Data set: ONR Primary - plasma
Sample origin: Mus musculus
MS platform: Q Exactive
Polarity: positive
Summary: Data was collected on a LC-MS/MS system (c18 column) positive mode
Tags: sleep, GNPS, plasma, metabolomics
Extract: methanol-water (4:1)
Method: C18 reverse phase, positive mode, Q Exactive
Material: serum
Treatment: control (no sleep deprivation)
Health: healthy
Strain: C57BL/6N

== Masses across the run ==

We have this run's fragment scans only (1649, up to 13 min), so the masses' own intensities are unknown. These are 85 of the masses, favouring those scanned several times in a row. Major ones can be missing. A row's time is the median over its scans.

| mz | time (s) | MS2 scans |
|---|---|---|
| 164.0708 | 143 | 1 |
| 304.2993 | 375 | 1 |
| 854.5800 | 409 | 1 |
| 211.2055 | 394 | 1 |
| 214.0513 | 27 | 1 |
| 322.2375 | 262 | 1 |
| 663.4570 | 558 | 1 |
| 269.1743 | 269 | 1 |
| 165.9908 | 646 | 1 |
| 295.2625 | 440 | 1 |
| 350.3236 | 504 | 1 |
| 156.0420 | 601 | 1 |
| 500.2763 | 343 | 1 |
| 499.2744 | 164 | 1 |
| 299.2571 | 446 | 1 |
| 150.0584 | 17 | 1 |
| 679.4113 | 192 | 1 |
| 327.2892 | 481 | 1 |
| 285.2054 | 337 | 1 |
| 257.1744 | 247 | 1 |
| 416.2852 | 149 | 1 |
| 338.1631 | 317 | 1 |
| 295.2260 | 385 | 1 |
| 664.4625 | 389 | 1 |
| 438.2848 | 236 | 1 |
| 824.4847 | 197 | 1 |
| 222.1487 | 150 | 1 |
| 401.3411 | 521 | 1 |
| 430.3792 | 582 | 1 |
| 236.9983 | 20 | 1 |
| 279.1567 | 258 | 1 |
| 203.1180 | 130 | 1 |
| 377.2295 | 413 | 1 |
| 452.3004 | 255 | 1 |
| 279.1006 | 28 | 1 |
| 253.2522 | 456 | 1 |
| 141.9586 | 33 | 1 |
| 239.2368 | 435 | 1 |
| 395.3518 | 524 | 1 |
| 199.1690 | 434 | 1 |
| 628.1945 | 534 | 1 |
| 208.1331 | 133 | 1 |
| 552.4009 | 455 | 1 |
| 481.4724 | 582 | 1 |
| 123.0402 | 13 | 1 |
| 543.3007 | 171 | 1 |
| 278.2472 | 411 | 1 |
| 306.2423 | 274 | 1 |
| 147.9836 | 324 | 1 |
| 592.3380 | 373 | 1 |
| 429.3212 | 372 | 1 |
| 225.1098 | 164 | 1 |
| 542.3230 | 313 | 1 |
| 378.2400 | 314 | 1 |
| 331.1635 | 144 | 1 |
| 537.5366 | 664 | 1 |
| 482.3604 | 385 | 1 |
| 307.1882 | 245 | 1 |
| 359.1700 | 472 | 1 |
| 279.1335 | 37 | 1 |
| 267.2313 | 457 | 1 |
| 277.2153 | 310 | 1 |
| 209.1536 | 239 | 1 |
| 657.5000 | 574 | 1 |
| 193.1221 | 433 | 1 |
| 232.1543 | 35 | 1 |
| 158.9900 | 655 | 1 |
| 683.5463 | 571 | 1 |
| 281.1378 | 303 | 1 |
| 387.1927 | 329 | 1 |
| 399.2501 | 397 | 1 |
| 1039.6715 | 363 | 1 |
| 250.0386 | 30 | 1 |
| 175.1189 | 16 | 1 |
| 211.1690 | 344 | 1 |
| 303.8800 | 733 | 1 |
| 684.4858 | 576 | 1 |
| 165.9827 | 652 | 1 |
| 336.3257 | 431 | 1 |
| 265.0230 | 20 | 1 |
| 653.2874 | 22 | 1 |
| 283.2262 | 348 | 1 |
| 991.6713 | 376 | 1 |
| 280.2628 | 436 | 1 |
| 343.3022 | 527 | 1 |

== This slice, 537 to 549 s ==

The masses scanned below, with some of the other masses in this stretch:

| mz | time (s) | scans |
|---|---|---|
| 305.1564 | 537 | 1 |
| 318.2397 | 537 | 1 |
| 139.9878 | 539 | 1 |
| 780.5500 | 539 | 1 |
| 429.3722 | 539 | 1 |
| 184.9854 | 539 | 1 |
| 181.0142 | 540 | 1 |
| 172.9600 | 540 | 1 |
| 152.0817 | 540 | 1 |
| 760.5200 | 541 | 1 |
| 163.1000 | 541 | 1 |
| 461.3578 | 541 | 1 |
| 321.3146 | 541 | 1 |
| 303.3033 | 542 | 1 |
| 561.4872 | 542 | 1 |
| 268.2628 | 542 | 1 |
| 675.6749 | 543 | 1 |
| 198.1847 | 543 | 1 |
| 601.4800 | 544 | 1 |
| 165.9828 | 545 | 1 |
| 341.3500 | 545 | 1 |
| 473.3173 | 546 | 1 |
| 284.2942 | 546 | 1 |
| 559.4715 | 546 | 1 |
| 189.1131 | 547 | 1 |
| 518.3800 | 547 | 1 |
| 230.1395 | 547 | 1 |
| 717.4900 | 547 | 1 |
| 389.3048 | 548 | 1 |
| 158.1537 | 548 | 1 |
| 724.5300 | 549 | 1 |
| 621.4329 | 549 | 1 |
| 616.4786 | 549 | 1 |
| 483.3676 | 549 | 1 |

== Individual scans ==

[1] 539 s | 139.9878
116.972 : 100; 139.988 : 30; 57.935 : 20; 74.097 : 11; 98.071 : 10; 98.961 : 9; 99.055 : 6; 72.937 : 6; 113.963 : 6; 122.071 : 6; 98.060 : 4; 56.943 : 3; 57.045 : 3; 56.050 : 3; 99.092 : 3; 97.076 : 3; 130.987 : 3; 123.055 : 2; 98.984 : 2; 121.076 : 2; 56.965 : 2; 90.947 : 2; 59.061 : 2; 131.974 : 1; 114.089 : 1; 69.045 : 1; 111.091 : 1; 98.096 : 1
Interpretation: Likely nickel adduct ion: NiC4H6N2+. (p = 0.60)

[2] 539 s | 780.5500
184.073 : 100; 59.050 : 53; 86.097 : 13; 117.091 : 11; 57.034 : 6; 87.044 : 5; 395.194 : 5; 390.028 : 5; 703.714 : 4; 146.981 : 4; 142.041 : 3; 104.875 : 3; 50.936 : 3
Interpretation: The ion is C42H80NNaO8P+. (p = 0.93) Likely class: Glycerophospholipids. This scan alone may not settle the call.

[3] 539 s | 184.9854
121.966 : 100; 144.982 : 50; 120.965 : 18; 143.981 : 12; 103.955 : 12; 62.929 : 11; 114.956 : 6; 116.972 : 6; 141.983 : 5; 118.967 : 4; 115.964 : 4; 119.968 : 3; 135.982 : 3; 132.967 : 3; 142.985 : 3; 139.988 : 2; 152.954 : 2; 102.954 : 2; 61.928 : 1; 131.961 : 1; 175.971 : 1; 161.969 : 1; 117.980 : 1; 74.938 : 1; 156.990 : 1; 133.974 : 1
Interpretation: Reads as inorganic or metal-containing ion. (p = 0.80)

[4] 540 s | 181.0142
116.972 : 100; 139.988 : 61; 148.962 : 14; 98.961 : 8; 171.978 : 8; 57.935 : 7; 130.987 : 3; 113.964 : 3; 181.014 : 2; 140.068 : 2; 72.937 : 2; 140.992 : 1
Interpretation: Reads as inorganic or metal-containing ion. (p = 0.80)

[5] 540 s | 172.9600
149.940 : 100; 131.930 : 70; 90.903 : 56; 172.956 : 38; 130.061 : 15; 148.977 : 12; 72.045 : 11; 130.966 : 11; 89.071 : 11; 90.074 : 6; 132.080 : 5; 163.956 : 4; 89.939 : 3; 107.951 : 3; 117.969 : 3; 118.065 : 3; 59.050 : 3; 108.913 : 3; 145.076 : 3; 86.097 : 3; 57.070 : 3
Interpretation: Reads as inorganic or metal-containing ion. This scan alone may not settle the call. (p = 0.78)

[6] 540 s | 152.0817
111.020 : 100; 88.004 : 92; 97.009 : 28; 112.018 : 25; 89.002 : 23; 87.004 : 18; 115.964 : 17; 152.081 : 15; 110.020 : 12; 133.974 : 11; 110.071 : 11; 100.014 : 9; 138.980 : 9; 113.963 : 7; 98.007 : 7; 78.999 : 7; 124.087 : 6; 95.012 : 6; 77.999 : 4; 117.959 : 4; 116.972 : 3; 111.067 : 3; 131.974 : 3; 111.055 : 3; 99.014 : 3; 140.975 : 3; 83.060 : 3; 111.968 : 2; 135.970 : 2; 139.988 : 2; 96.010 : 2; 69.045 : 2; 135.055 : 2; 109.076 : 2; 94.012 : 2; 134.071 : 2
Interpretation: Mass differences fit C2H2O to 110.071. Best ion formula, uncertain: C7H10N3O+. This spectrum alone may not be enough to confirm it. Much of the strong signal is not assigned to this ion.

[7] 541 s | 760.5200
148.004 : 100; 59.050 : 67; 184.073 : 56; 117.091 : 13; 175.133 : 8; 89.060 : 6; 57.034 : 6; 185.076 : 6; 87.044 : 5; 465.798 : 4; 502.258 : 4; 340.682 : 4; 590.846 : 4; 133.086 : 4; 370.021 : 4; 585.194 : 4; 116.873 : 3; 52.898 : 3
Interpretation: Low-mass fragments fit 117.091 C6H13O2+, 89.060 C4H9O2+, 59.050 C3H7O+, 57.034 C3H5O+. No confident formula. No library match.

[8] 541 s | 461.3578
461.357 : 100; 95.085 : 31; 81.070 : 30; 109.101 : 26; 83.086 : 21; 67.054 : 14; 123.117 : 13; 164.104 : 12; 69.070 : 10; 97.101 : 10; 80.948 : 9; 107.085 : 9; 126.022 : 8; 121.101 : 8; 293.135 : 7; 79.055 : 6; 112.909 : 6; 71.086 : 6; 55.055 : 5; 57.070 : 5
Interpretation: Low-mass fragments fit 109.101 C8H13+, 95.085 C7H11+, 83.086 C6H11+, 81.070 C6H9+, 67.054 C5H7+. Formula candidates: C24H49N2O6+ 0.76. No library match.

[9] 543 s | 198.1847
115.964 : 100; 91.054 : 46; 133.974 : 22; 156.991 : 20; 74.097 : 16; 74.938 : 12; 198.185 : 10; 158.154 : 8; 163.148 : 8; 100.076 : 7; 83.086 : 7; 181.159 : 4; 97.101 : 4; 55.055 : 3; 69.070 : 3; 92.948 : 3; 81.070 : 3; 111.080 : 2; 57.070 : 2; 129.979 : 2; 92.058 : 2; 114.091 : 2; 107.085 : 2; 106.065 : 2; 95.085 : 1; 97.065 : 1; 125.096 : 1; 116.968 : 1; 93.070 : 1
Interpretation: Assigned product ions: 91.054 C7H7+, 74.097 C4H12N+. The ion is C12H24NO+. Much of the strong signal is not assigned to this ion.

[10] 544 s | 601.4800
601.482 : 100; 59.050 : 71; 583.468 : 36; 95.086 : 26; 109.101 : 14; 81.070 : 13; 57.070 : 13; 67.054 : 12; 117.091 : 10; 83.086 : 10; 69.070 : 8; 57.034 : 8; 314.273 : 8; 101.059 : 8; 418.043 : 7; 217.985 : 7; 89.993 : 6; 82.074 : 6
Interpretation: Mass differences fit H2O to 583.468. Likely formula C36H66O5 ([M+Na]+, ion C36H66NaO5+). (p = 0.79).
Structure candidates for C36H66O5 [M+Na]+, most likely first:
- CCCCCC=CCCC(CCCCCCCC(=O)O)OC(CCC=CCCCCC)CCCCCCCC(=O)O (0.08)
- CCCCCCCCCCCCCC(O)C1CCC(C(O)CCCCCCCCCCCCC2=CC(C)OC2=O)O1 (in silico) (0.05)
- none of these (0.87)

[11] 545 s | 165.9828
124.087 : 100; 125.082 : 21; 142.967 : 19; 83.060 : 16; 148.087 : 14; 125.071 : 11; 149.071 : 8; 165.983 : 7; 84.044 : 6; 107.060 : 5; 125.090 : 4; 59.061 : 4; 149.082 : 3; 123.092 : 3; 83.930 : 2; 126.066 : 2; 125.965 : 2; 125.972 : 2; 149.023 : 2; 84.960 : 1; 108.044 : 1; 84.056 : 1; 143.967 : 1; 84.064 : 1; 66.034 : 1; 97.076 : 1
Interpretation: No confident formula. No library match.

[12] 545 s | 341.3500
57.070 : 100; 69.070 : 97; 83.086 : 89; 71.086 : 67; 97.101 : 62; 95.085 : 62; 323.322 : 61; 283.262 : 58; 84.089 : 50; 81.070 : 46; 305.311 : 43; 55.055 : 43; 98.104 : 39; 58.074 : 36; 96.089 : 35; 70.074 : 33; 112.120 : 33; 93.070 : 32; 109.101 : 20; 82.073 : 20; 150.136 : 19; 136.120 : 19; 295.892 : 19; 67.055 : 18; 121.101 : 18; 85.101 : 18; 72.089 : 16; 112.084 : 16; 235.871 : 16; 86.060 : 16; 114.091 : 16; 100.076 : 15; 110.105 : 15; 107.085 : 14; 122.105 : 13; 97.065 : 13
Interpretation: Low-mass fragments fit 97.101 C7H13+, 83.086 C6H11+, 71.086 C5H11+, 69.070 C5H9+, 57.070 C4H9+. No confident formula. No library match.

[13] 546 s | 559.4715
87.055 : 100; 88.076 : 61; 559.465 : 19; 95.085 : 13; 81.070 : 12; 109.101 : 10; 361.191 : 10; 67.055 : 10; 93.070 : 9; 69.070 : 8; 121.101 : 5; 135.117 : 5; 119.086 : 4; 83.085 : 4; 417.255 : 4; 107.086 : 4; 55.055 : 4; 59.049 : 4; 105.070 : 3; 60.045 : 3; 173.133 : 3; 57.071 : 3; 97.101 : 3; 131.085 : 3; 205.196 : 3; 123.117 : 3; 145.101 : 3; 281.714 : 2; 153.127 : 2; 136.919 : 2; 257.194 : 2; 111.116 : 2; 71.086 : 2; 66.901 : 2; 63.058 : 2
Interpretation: Best ion formula, uncertain: C36H63O4+. This scan alone may not settle the call. Much of the strong signal is not assigned to this ion.

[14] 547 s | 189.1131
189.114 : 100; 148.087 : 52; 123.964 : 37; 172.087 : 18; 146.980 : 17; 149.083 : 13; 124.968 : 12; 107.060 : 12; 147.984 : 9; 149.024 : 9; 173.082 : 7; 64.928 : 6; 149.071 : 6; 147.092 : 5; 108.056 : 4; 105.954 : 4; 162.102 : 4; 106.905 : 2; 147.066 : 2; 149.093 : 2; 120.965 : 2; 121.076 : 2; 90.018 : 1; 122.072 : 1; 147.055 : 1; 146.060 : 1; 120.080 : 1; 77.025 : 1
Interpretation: Mass differences fit NH3 to 172.087. The ion is C10H13N4+. This scan alone may not settle the call. (p = 0.98)

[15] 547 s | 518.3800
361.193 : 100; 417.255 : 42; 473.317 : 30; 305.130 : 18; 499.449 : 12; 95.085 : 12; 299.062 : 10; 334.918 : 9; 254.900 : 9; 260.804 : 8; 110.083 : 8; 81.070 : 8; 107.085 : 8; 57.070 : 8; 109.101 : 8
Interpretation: Low-mass fragments fit 109.101 C8H13+, 107.085 C8H11+, 95.085 C7H11+, 81.070 C6H9+, 57.070 C4H9+. No confident formula. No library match.

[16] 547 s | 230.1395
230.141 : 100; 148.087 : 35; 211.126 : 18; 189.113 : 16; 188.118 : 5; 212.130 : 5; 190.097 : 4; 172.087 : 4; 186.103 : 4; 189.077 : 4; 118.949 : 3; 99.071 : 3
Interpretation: Low-mass fragments fit 172.087 C10H10N3+, 148.087 C8H10N3+. No confident formula. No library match.

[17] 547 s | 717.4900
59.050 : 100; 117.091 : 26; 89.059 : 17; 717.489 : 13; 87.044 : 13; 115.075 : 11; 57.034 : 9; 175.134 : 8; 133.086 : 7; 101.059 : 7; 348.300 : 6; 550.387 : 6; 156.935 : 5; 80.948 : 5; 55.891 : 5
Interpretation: Low-mass fragments fit 117.091 C6H13O2+, 115.075 C6H11O2+, 89.059 C4H9O2+, 87.044 C4H7O2+, 59.050 C3H7O+. Formula candidates: C35H74O12P+ 0.33; C40H70NaO9+ 0.21; C42H69O9+ 0.09. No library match.

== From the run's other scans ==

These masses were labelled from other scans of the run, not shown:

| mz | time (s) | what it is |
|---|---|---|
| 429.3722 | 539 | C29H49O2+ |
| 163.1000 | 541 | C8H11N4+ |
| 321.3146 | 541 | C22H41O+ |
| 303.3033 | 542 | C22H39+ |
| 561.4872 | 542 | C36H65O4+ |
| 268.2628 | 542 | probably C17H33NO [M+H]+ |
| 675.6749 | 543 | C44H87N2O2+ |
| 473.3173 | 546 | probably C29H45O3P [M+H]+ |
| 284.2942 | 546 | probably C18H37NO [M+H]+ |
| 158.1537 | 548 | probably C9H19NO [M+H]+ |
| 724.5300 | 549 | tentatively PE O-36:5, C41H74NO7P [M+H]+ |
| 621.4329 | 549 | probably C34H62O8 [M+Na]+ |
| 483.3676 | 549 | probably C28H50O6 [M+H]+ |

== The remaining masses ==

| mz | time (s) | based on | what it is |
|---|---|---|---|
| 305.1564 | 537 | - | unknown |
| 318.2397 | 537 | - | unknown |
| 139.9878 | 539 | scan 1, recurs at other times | probably a nickel adduct ion (perhaps background, or a peak's tail) |
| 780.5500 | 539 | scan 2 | probably C42H80NNaO8P+ |
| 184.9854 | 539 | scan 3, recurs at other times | probably an inorganic or metal-containing ion (perhaps background, or a peak's tail) |
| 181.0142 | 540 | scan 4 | probably an inorganic or metal-containing ion |
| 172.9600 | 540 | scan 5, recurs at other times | probably an inorganic or metal-containing ion (perhaps background, or a peak's tail) |
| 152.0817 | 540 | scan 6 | tentatively C7H10N3O+ (the spectrum may be mixed) |
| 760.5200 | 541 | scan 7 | unknown |
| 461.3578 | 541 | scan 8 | unknown |
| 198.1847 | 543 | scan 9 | probably C12H24NO+ (the spectrum may be mixed) |
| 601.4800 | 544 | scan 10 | probably C36H66O5 [M+Na]+ |
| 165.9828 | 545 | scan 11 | unknown |
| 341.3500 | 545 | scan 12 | unknown |
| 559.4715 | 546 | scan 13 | tentatively C36H63O4+ (the spectrum may be mixed) |
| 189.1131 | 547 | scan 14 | probably C10H13N4+ |
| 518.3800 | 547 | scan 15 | unknown |
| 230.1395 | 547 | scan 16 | unknown |
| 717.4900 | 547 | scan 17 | unknown |
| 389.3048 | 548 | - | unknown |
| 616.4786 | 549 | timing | probably [M+NH4]+ of the molecule that gives 621.4329 (C34H62O8) |

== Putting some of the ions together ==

- At 549 s, 2 masses probably come from one molecule, C34H62O8: 621.4329 [M+Na]+ and 616.4786 [M+NH4]+.